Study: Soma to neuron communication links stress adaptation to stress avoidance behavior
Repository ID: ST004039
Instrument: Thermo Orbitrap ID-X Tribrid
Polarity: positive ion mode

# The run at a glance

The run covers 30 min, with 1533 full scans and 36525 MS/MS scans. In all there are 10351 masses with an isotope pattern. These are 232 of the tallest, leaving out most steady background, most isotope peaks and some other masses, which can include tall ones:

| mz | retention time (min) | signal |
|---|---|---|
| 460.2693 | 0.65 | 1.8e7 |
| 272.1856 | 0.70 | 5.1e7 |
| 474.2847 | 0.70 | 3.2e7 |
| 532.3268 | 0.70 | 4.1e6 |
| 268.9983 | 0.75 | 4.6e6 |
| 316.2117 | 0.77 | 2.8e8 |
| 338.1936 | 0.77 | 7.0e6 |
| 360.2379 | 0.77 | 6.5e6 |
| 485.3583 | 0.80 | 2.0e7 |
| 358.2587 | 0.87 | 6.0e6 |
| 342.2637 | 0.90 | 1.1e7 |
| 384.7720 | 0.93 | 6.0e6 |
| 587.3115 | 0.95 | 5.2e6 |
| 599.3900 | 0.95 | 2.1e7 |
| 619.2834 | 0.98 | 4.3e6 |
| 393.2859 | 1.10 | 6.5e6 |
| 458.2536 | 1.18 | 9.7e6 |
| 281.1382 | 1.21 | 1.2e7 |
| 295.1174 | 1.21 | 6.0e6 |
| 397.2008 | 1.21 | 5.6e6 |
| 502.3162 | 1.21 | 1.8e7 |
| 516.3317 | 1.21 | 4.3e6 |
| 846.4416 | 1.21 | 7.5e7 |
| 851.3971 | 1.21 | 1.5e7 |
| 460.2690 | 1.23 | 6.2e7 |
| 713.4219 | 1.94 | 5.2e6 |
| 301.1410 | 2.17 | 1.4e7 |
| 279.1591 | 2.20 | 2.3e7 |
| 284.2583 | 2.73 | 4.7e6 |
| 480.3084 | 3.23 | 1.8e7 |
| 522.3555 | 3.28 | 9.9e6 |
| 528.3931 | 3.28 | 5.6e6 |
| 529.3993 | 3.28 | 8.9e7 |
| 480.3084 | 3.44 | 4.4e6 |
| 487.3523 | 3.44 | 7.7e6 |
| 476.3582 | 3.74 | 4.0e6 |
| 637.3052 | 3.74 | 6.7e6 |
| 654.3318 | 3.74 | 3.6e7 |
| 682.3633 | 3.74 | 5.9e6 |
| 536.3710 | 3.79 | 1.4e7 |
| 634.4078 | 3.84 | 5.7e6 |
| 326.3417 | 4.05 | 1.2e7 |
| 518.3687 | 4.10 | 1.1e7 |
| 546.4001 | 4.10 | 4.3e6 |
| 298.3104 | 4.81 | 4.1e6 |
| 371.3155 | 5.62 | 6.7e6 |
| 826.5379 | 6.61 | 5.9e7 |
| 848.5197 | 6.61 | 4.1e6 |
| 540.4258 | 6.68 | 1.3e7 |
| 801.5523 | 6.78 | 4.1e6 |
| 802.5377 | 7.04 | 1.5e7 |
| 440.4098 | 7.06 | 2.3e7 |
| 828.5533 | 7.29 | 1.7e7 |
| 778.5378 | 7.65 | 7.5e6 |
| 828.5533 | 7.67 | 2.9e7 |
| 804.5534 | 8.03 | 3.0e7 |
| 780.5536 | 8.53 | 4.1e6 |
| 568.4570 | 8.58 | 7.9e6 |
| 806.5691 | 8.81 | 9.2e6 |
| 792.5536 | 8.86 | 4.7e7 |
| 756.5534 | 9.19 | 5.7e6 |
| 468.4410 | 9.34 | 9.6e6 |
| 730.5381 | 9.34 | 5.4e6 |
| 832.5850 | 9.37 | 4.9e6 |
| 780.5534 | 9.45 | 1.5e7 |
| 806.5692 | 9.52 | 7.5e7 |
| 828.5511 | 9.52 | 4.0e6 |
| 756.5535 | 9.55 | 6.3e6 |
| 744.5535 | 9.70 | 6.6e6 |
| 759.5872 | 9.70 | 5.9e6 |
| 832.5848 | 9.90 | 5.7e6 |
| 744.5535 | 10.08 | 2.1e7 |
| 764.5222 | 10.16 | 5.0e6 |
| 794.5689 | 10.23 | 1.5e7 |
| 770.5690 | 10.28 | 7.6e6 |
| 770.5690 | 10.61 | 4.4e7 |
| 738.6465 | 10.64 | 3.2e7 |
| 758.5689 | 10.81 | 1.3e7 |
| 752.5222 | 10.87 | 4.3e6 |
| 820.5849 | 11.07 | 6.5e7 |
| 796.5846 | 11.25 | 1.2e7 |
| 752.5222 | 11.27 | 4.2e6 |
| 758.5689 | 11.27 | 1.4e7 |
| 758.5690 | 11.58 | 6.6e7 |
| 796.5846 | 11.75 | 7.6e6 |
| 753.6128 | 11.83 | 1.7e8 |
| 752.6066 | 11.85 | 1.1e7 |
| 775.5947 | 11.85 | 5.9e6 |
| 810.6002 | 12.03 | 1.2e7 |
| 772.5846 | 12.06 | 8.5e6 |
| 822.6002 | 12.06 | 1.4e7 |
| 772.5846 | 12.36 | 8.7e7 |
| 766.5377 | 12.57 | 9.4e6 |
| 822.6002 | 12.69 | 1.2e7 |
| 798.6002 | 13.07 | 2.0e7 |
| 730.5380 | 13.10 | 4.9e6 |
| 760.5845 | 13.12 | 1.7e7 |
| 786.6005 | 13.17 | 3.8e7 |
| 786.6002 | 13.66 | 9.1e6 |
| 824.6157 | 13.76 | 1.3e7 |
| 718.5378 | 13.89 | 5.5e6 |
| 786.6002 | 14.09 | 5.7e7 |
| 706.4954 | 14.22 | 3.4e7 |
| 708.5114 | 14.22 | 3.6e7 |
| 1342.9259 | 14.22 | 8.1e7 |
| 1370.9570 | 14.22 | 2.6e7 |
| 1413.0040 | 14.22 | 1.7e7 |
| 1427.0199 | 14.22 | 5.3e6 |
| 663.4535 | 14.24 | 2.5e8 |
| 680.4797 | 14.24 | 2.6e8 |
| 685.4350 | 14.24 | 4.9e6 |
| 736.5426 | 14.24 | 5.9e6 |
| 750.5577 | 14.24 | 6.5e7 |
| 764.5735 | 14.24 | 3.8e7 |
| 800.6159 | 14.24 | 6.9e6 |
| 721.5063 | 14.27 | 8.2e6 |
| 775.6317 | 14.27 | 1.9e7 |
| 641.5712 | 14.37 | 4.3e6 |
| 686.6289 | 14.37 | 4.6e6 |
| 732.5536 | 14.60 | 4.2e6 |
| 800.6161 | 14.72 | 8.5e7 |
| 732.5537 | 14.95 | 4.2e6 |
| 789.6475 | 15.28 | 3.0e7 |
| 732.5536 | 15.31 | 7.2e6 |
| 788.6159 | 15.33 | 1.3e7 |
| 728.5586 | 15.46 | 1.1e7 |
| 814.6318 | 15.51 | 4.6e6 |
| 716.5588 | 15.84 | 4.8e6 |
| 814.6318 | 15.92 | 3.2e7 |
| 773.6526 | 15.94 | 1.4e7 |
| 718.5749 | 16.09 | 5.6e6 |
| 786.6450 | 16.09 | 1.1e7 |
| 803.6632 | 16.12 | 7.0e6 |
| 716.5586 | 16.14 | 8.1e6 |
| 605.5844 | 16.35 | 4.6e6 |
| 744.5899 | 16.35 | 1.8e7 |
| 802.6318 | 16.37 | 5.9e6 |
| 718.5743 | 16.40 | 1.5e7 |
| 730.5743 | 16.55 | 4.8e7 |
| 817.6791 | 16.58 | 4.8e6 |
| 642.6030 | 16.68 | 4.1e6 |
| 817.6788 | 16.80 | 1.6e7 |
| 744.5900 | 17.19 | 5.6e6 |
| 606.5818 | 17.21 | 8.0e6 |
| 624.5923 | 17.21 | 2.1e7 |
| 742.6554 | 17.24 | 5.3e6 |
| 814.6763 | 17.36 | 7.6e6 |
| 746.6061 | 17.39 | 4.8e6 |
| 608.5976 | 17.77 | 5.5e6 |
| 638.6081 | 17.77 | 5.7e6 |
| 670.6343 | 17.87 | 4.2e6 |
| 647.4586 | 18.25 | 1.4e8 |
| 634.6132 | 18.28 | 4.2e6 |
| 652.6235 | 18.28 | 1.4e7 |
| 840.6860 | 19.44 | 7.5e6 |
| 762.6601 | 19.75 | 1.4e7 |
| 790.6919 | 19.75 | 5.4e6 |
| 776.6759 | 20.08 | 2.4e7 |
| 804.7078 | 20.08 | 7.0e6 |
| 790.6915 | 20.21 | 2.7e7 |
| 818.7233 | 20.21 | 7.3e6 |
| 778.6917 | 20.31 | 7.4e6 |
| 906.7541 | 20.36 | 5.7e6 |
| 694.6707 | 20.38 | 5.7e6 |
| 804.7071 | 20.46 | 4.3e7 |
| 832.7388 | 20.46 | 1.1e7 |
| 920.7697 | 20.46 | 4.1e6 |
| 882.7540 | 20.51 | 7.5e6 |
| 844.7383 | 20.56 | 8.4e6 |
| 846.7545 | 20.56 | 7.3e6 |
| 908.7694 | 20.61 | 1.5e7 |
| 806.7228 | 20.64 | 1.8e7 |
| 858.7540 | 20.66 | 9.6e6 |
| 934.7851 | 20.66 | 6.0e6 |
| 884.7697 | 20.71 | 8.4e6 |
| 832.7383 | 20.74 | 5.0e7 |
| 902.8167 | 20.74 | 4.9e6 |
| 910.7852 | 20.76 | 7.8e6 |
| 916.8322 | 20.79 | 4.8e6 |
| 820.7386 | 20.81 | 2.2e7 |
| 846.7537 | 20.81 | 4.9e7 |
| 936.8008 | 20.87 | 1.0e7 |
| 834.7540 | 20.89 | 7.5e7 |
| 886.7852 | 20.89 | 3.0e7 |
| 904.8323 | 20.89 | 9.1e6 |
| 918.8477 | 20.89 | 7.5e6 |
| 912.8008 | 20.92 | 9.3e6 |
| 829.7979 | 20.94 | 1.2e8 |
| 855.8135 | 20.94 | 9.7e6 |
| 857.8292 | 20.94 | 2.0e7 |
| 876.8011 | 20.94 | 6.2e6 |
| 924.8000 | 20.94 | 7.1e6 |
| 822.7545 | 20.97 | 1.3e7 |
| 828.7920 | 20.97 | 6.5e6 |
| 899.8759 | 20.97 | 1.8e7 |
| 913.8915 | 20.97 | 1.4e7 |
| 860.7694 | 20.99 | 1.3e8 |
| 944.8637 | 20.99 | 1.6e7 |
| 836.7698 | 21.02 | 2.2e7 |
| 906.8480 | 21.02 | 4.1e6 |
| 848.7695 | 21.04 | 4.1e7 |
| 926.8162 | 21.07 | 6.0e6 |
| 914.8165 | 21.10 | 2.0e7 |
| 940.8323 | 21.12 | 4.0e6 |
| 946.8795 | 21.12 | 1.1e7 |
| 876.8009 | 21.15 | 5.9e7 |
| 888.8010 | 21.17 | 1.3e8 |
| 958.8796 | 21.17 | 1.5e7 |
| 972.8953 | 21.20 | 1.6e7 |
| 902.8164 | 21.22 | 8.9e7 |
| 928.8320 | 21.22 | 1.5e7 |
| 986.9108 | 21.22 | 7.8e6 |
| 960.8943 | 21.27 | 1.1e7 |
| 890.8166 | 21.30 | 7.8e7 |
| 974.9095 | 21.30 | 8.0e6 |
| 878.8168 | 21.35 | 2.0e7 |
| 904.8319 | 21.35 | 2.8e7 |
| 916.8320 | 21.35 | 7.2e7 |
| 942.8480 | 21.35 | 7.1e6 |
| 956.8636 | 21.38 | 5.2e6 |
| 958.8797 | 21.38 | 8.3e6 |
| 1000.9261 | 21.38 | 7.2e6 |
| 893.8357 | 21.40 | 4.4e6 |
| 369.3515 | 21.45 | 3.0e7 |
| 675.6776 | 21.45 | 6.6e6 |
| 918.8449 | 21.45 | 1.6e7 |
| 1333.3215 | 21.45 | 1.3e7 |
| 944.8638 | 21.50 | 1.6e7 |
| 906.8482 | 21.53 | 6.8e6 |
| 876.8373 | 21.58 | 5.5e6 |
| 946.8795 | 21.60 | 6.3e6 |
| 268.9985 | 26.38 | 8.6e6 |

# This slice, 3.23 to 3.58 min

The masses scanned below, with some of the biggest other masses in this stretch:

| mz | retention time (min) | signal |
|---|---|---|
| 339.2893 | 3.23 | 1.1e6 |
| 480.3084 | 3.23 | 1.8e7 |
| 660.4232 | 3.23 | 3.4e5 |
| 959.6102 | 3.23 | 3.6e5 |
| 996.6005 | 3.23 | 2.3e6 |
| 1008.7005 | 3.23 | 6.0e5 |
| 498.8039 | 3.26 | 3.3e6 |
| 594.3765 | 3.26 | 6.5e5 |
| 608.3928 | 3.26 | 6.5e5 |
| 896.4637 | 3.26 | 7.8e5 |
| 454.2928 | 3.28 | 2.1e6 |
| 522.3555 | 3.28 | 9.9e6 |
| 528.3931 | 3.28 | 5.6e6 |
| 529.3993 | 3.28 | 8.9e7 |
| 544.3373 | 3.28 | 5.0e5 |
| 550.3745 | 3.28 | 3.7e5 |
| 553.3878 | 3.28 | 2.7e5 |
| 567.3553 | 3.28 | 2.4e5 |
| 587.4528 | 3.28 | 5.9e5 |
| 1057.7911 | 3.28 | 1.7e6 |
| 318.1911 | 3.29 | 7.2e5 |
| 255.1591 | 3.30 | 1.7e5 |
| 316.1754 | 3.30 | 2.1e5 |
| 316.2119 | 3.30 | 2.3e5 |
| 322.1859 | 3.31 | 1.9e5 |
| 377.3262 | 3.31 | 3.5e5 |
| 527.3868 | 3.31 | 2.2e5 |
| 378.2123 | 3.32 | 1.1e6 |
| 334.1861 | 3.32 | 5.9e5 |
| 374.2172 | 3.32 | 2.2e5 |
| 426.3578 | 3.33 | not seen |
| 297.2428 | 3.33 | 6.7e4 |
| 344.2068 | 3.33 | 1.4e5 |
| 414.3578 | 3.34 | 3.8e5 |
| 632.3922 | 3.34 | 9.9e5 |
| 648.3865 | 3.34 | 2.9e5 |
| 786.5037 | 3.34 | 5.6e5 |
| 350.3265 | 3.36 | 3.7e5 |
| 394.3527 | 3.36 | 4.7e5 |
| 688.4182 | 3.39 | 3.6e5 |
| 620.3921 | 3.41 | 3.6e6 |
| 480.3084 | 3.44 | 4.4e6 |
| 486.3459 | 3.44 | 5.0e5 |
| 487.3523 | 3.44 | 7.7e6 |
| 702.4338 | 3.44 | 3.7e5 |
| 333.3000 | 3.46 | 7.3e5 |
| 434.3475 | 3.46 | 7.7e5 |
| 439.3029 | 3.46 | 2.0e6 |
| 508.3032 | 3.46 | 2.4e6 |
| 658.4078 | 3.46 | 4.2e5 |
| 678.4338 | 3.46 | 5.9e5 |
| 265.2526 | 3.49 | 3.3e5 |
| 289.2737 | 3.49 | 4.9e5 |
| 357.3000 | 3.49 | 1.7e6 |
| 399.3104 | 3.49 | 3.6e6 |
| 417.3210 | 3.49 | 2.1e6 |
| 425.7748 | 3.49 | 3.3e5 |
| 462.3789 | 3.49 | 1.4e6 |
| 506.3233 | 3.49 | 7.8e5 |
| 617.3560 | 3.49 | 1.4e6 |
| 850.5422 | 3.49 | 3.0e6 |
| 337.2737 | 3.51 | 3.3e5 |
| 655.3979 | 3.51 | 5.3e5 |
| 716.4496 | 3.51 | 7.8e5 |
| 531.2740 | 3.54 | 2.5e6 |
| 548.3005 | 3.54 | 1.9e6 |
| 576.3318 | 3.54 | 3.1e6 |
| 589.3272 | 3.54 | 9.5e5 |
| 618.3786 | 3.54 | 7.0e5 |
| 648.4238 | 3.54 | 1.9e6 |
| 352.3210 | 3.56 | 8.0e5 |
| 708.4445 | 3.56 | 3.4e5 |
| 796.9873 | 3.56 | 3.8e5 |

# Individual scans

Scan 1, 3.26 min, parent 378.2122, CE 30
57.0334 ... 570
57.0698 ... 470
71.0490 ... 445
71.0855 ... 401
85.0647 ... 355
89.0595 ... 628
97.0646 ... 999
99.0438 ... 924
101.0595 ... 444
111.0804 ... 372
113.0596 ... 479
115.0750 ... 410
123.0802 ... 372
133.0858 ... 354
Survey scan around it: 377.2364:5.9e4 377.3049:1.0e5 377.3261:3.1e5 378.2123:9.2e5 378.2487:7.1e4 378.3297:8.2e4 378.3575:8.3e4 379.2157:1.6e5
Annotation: Composition C17H32NO8+; not identified further.
Peak formulas, by exact mass: 133.0858 C6H13O3+; 123.0802 C8H11O+; 115.0750 C6H11O2+; 113.0596 C6H9O2+; 111.0804 C7H11O+; 101.0595 C5H9O2+; 99.0438 C5H7O2+; 97.0646 C6H9O+; 89.0595 C4H9O2+; 85.0647 C5H9O+; 71.0855 C5H11+; 71.0490 C4H7O+; 57.0698 C4H9+; 57.0334 C3H5O+

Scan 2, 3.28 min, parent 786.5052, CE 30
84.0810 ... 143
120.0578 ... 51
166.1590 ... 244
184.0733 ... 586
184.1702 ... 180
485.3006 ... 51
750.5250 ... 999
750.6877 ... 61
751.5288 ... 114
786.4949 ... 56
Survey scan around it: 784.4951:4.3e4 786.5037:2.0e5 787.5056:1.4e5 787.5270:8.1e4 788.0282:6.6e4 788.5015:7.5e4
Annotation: The ion is best explained as C45H73NO8P+.
Peak formulas, by exact mass: 485.3006 C26H46O6P+; 184.1702 C11H22NO+; 184.0733 C5H15NO4P+; 166.1590 C11H20N+; 84.0810 C5H10N+

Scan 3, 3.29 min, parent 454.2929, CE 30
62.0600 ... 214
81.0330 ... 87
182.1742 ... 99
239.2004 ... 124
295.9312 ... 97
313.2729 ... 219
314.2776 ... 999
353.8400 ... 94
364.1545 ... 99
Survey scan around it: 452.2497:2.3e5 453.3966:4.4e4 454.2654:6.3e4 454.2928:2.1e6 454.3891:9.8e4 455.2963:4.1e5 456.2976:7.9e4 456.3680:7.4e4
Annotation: Ion formula probably C21H45NO7P+.

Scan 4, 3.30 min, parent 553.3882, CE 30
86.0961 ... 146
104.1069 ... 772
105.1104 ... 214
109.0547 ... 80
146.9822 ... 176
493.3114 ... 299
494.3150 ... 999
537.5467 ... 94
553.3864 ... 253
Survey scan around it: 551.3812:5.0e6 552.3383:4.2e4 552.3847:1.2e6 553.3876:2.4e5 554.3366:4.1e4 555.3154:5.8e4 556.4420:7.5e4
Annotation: Neutral losses: C3H9N to 494.3150. Small ions: 104.1069 C5H14NO+, 86.0961 C5H12N+. Often a marker: 104.1069 (choline); isomers are possible. No confident formula. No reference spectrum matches.

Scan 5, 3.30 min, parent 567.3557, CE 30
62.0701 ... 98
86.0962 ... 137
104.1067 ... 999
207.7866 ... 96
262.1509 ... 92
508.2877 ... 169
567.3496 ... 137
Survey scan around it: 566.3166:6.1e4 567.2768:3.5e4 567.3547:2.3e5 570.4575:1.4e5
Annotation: Small ions: 104.1067 C5H14NO+, 86.0962 C5H12N+. Often a marker: 104.1067 (choline); isomers are possible. No confident formula. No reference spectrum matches.

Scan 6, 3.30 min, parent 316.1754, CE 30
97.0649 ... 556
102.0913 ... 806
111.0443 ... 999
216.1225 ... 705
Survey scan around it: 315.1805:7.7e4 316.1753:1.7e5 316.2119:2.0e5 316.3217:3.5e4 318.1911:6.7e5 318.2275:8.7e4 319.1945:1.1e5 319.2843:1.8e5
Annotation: Composition C15H26NO6+; not identified further.
Peak formulas, by exact mass: 216.1225 C10H18NO4+; 111.0443 C6H7O2+; 102.0913 C5H12NO+; 97.0649 C6H9O+

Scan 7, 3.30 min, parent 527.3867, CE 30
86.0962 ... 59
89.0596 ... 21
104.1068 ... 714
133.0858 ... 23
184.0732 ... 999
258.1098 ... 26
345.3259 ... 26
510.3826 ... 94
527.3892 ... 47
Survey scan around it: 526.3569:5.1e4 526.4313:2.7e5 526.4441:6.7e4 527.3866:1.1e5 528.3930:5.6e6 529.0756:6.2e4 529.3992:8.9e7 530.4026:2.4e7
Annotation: Small ions: 104.1068 C5H14NO+, 86.0962 C5H12N+. Often a marker: 104.1068 (choline); isomers are possible. No confident formula. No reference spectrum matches.

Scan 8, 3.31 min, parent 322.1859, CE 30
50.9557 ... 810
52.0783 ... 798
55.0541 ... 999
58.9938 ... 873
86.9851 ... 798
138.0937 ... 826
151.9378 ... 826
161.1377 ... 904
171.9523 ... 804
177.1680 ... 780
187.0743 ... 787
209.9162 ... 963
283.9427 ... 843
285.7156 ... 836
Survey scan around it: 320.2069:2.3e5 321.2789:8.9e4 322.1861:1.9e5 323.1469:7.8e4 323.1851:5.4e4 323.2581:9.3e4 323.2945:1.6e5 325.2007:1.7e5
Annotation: Composition C14H28NO7+; not identified further. A better scan would help confirm this. Some main peaks are unassigned, so the spectrum may be mixed.

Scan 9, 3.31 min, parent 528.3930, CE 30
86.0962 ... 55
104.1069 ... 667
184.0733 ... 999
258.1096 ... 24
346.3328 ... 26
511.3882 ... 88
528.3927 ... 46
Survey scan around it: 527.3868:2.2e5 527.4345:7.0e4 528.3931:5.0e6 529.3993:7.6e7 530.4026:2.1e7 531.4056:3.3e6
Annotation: Small ions: 104.1069 C5H14NO+, 86.0962 C5H12N+. Often a marker: 104.1069 (choline); isomers are possible. No confident formula. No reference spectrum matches.

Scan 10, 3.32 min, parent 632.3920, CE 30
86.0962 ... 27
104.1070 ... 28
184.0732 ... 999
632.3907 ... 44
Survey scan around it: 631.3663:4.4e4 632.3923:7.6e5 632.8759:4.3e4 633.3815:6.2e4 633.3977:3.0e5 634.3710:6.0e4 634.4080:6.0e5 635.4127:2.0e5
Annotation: Likely the lipid PS 26:1 (C32H60NO10P, [M+H-H2O]+).
Peak formulas, by exact mass: 632.3907 C32H59NO9P+ precursor; 184.0732 C5H15NO4P+

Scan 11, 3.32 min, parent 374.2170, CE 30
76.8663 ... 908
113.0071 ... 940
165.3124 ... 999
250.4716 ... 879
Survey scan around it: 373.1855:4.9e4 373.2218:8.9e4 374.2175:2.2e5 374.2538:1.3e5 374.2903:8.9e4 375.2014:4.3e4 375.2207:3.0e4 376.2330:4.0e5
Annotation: Ion formula probably C18H32NO7+. A better scan would help confirm this. Some main peaks are unassigned, so the spectrum may be mixed.

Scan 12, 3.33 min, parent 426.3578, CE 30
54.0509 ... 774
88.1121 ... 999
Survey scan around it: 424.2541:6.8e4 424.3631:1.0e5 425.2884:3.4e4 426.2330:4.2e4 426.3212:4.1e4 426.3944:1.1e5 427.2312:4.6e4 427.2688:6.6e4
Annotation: Composition C25H48NO4+; not identified further. A better scan would help confirm this.
Peak formulas, by exact mass: 88.1121 C5H14N+

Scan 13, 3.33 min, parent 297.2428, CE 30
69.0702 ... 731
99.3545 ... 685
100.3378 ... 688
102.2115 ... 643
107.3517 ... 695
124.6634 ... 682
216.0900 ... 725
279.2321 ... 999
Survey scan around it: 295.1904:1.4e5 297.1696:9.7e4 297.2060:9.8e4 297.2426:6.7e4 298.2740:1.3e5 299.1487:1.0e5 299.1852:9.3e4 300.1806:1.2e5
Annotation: Ion formula probably C18H33O3+. Some main peaks are unassigned, so the spectrum may be mixed. The spectrum may be mixed.

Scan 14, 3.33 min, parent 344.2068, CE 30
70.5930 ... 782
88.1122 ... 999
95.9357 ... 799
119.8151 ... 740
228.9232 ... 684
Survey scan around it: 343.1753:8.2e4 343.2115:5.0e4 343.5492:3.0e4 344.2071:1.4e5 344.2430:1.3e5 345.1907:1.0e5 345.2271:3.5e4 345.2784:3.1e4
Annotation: Ion formula probably C17H30NO6+. A better scan would help confirm this. Some main peaks are unassigned, so the spectrum may be mixed. The spectrum may be mixed.

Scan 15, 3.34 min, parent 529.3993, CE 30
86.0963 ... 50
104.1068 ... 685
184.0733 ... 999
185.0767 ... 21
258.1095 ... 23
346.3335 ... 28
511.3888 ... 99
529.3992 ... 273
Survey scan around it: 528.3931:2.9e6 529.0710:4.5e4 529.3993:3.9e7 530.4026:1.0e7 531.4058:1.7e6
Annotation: Formula only (level 4): ion C32H53N2O4+; adduct uncertain.
Peak formulas, by exact mass: 529.3992 C32H53N2O4+ precursor; 511.3888 C32H51N2O3+ (H2O lost); 104.1068 C5H14NO+; 86.0963 C5H12N+

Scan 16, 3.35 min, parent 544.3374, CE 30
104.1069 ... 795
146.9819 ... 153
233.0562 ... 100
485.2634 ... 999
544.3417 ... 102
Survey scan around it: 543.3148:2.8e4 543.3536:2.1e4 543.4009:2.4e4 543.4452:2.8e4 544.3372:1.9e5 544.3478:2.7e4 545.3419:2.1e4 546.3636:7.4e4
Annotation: C26H52NNaO7P+; most likely C26H52NO7P as [M+Na]+. No structure assigned.
Peak formulas, by exact mass: 544.3417 C26H52NNaO7P+ precursor; 485.2634 C23H43NaO7P+ (C3H9N lost); 146.9819 C2H5NaO4P+; 104.1069 C5H14NO+

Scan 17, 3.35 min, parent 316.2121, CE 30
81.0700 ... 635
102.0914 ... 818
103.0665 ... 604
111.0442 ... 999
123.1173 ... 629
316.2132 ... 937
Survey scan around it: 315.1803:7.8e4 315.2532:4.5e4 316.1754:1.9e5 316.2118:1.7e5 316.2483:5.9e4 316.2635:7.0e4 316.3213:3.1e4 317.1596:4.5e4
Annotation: Composition C16H30NO5+; not identified further. A better scan would help confirm this. The spectrum may be mixed.
Peak formulas, by exact mass: 316.2132 C16H30NO5+ precursor; 123.1173 C9H15+; 111.0442 C6H7O2+; 102.0914 C5H12NO+; 81.0700 C6H9+

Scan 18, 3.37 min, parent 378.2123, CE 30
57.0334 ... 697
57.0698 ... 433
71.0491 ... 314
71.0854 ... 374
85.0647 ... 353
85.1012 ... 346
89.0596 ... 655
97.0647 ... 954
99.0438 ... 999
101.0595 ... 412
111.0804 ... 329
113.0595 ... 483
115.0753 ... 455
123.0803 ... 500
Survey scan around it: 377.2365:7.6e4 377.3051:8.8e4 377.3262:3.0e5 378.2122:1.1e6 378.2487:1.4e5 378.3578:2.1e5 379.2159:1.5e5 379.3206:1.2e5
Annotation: Composition C17H32NO8+; not identified further.
Peak formulas, by exact mass: 123.0803 C8H11O+; 115.0753 C6H11O2+; 113.0595 C6H9O2+; 111.0804 C7H11O+; 101.0595 C5H9O2+; 99.0438 C5H7O2+; 97.0647 C6H9O+; 89.0596 C4H9O2+; 85.1012 C6H13+; 85.0647 C5H9O+; 71.0854 C5H11+; 71.0491 C4H7O+; 57.0698 C4H9+; 57.0334 C3H5O+

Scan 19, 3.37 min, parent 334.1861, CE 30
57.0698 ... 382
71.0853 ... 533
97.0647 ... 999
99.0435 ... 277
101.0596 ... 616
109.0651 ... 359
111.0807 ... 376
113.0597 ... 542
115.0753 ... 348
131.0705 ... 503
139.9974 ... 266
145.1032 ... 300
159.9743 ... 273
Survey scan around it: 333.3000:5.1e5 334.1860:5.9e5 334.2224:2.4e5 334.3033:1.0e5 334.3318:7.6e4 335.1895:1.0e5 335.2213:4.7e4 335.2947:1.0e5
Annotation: Composition C15H28NO7+; not identified further.
Peak formulas, by exact mass: 131.0705 C6H11O3+; 115.0753 C6H11O2+; 113.0597 C6H9O2+; 111.0807 C7H11O+; 109.0651 C7H9O+; 101.0596 C5H9O2+; 99.0435 C5H7O2+; 97.0647 C6H9O+; 71.0853 C5H11+; 57.0698 C4H9+

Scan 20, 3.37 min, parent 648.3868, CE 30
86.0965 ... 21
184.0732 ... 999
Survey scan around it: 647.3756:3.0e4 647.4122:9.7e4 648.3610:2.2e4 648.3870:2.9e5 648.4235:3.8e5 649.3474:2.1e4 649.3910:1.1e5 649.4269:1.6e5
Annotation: A weak lead: PC 24:3;O2, C32H58NO10P, [M+H]+. The spectrum may be mixed.
Peak formulas, by exact mass: 184.0732 C5H15NO4P+

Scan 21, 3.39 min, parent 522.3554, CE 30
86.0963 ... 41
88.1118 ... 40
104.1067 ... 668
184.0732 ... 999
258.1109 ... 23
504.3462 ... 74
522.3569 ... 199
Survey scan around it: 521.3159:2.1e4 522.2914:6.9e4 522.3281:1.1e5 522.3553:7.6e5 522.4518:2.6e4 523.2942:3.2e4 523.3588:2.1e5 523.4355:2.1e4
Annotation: Comes out with scan 16, and together they fit one molecule, C26H52NO7P, as [M+Na]+ there and [M+H]+ here. [M+H]+ of LPC 18:1, C26H52NO7P (rule-based lipid annotation).
Peak formulas, by exact mass: 522.3569 C26H53NO7P+ precursor; 184.0732 C5H15NO4P+; 104.1067 C5H14NO+; 88.1118 C5H14N+; 86.0963 C5H12N+

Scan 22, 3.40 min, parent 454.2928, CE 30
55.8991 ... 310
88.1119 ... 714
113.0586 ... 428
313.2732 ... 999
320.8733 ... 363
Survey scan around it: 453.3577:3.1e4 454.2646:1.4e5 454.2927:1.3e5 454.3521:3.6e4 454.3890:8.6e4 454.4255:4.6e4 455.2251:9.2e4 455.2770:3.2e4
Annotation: Likely the lipid LPE 16:0 (C21H44NO7P, [M+H]+). The spectrum may be mixed.
Peak formulas, by exact mass: 313.2732 C19H37O3+; 113.0586 C6H9O2+; 88.1119 C5H14N+

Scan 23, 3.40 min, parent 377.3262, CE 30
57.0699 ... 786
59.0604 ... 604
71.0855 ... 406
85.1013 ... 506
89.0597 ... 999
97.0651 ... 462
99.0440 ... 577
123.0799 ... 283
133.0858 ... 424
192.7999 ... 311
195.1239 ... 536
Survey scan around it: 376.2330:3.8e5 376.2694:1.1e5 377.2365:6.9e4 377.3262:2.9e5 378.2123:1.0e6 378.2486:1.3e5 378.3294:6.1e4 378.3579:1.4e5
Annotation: C21H45O5+; most likely C21H44O5 as [M+H]+. No structure assigned.
Peak formulas, by exact mass: 123.0799 C8H11O+; 99.0440 C5H7O2+; 97.0651 C6H9O+; 85.1013 C6H13+; 71.0855 C5H11+; 57.0699 C4H9+
Candidates for C21H44O5 [M+H]+, with the chance of each: 0.48 2-[2-[2-(2-tridecoxyethoxy)ethoxy]ethoxy]ethanol, CCCCCCCCCCCCCOCCOCCOCCOCCO; 0.52 none of these

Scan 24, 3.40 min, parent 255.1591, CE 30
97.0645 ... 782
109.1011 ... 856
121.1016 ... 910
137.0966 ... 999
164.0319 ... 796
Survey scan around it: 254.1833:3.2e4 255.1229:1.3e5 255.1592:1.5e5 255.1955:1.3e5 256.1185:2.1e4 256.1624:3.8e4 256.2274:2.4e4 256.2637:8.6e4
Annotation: Composition C14H23O4+; not identified further.
Peak formulas, by exact mass: 137.0966 C9H13O+; 121.1016 C9H13+; 109.1011 C8H13+; 97.0645 C6H9O+

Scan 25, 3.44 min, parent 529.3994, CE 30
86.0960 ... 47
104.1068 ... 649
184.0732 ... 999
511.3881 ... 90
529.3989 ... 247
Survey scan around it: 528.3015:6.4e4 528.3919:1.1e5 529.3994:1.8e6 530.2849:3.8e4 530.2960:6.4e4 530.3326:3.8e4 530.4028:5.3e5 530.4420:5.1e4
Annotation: Formula only (level 4): ion C32H53N2O4+; adduct uncertain.
Peak formulas, by exact mass: 529.3989 C32H53N2O4+ precursor; 511.3881 C32H51N2O3+ (H2O lost); 104.1068 C5H14NO+; 86.0960 C5H12N+

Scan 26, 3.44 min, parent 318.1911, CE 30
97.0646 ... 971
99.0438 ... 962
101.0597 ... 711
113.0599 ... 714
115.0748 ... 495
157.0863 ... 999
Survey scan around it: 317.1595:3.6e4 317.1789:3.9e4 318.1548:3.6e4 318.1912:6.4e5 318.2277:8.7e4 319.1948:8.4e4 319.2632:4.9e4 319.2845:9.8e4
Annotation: C15H28NO6+; most likely C15H24O6 as [M+NH4]+. No structure assigned.
Peak formulas, by exact mass: 157.0863 C8H13O3+; 115.0748 C6H11O2+; 113.0599 C6H9O2+; 101.0597 C5H9O2+; 99.0438 C5H7O2+; 97.0646 C6H9O+

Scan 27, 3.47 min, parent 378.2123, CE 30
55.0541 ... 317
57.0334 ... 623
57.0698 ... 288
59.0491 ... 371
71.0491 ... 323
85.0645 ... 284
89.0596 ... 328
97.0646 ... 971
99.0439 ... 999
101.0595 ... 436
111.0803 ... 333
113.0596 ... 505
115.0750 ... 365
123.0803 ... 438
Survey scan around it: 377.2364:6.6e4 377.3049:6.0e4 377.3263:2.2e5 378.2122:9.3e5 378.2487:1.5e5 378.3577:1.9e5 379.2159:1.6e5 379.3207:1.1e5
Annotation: Composition C17H32NO8+; not identified further.
Peak formulas, by exact mass: 123.0803 C8H11O+; 115.0750 C6H11O2+; 113.0596 C6H9O2+; 111.0803 C7H11O+; 101.0595 C5H9O2+; 99.0439 C5H7O2+; 97.0646 C6H9O+; 89.0596 C4H9O2+; 85.0645 C5H9O+; 71.0491 C4H7O+; 59.0491 C3H7O+; 57.0698 C4H9+; 57.0334 C3H5O+; 55.0541 C4H7+

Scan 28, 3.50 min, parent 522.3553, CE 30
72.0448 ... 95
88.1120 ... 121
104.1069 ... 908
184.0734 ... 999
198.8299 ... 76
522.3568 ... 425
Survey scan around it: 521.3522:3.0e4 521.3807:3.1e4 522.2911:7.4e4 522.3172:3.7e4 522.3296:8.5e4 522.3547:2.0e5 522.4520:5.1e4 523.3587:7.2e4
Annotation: Elutes with scan 16, and the two masses fit one molecule, C26H52NO7P, as [M+Na]+ there and [M+H]+ here. So this ion is probably C26H53NO7P+.
Peak formulas, by exact mass: 522.3568 C26H53NO7P+ precursor; 184.0734 C5H15NO4P+; 104.1069 C5H14NO+; 88.1120 C5H14N+; 72.0448 C3H6NO+

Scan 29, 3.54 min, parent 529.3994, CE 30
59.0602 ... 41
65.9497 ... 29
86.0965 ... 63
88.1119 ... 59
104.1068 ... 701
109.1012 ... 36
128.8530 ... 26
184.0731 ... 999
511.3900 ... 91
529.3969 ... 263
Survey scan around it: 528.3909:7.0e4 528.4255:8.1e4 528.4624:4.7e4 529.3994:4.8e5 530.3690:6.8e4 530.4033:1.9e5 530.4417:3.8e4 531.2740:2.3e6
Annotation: Formula only (level 4): ion C32H53N2O4+; adduct uncertain.
Peak formulas, by exact mass: 529.3969 C32H53N2O4+ precursor; 511.3900 C32H51N2O3+ (H2O lost); 104.1068 C5H14NO+; 88.1119 C5H14N+; 86.0965 C5H12N+; 59.0602 C2H7N2+

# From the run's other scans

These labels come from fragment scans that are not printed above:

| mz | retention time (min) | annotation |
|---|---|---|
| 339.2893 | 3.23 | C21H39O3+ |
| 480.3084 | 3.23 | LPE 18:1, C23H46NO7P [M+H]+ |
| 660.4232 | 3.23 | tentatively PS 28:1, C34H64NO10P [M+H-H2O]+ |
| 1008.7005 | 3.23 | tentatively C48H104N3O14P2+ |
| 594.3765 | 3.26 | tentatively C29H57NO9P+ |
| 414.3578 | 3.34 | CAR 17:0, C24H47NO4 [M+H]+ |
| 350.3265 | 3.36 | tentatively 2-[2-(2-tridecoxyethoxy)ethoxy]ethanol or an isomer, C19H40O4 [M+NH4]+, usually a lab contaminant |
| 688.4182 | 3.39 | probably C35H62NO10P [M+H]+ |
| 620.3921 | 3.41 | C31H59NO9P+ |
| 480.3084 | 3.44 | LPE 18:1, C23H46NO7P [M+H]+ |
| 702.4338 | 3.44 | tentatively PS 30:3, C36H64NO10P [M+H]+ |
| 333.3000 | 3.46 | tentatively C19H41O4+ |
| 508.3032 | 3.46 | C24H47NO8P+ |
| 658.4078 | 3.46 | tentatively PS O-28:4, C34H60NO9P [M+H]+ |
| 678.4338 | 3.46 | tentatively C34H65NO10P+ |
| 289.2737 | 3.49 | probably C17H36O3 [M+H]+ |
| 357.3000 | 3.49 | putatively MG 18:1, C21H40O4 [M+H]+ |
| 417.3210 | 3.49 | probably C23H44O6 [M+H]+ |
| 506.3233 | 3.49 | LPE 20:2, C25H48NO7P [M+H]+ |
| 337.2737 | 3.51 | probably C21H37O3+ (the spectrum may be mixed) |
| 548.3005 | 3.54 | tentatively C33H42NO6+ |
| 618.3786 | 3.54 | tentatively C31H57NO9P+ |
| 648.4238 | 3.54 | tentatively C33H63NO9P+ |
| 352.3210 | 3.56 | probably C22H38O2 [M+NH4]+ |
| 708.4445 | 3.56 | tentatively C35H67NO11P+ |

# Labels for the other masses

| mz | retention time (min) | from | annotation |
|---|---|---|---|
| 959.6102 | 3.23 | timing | probably [2M+H]+ of the molecule that gives 480.3084 (LPE 18:1) |
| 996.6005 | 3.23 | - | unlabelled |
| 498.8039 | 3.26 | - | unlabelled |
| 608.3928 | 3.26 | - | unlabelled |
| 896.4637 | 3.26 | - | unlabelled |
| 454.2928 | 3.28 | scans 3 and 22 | likely LPE 16:0, C21H44NO7P [M+H]+ (the spectrum may be mixed) |
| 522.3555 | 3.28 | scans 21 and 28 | LPC 18:1, C26H52NO7P [M+H]+ |
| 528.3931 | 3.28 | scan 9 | unlabelled |
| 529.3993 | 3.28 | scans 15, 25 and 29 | C32H53N2O4+, which with 567.3553 and 1057.7911 fits [M+H]+ of C32H52N2O4 |
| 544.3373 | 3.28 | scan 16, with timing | probably [M+Na]+ of the molecule that gives 522.3555 (LPC 18:1) |
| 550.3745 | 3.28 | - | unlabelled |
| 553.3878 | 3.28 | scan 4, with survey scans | probably an isotope peak of 551.3813 |
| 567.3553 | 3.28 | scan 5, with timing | probably [M+K]+ of the molecule that gives 529.3993 (C32H52N2O4) |
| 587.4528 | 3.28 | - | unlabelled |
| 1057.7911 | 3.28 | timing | probably [2M+H]+ of the molecule that gives 529.3993 (C32H52N2O4) |
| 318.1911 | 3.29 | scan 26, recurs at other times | probably C15H24O6 [M+NH4]+ (perhaps background, or a peak's tail) |
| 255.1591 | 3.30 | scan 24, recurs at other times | C14H23O4+ (perhaps background, or a peak's tail) |
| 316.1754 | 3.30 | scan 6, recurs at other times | C15H26NO6+ (perhaps background, or a peak's tail) |
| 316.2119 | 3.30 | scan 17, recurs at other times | probably C16H30NO5+ (the spectrum may be mixed) (perhaps background, or a peak's tail) |
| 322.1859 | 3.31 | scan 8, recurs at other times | probably C14H28NO7+ (the spectrum may be mixed) (perhaps background, or a peak's tail) |
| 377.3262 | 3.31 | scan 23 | probably C21H44O5 [M+H]+ |
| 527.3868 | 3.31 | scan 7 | unlabelled |
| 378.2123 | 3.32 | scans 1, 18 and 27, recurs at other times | C17H32NO8+ (perhaps background, or a peak's tail) |
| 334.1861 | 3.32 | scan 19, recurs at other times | C15H28NO7+ (perhaps background, or a peak's tail) |
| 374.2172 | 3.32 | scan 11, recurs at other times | tentatively C18H32NO7+ (the spectrum may be mixed) (perhaps background, or a peak's tail) |
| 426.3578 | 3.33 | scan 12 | probably C25H48NO4+ (not in the survey scan, so doubtful) |
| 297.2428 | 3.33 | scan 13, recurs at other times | tentatively C18H33O3+ (the spectrum may be mixed) (perhaps background, or a peak's tail) |
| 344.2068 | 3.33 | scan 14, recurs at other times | tentatively C17H30NO6+ (the spectrum may be mixed) (perhaps background, or a peak's tail) |
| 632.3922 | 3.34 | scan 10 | likely PS 26:1, C32H60NO10P [M+H-H2O]+ |
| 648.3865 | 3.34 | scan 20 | tentatively PC 24:3;O2, C32H58NO10P [M+H]+ (the spectrum may be mixed) |
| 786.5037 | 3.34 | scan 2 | C45H73NO8P+ |
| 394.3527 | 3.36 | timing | probably [M+NH4]+ of the molecule that gives 377.3262 (C21H44O5) |
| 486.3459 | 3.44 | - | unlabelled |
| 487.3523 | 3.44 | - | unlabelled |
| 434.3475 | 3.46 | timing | probably [M+NH4]+ of the molecule that gives 417.3210 (C23H44O6) |
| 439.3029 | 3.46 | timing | probably [M+Na]+ of the molecule that gives 417.3210 (C23H44O6) |
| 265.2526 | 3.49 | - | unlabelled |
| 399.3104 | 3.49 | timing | probably [M+H-H2O]+ of the molecule that gives 417.3210 (C23H44O6) |
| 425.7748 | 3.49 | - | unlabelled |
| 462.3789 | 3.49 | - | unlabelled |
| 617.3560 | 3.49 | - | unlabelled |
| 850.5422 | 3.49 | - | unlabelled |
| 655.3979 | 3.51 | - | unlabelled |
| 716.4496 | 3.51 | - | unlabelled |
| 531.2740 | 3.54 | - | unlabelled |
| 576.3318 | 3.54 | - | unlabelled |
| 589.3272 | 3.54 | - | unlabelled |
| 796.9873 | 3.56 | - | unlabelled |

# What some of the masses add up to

- At 3.23 min, 2 masses probably come from one molecule, LPE 18:1 (C23H46NO7P): 480.3084 [M+H]+ and 959.6102 [2M+H]+.
- At 3.28 min, 2 masses probably come from one molecule, LPC 18:1 (C26H52NO7P): 522.3555 [M+H]+ and 544.3373 [M+Na]+.
- At 3.28 min, 3 masses probably come from one molecule, C32H52N2O4: 529.3993 [M+H]+, 567.3553 [M+K]+ and 1057.7911 [2M+H]+.
- At 3.31 min, 2 masses probably come from one molecule, C21H44O5: 377.3262 [M+H]+ and 394.3527 [M+NH4]+.
- At 3.49 min, 4 masses probably come from one molecule, C23H44O6: 417.3210 [M+H]+, 439.3029 [M+Na]+, 434.3475 [M+NH4]+ and 399.3104 [M+H-H2O]+.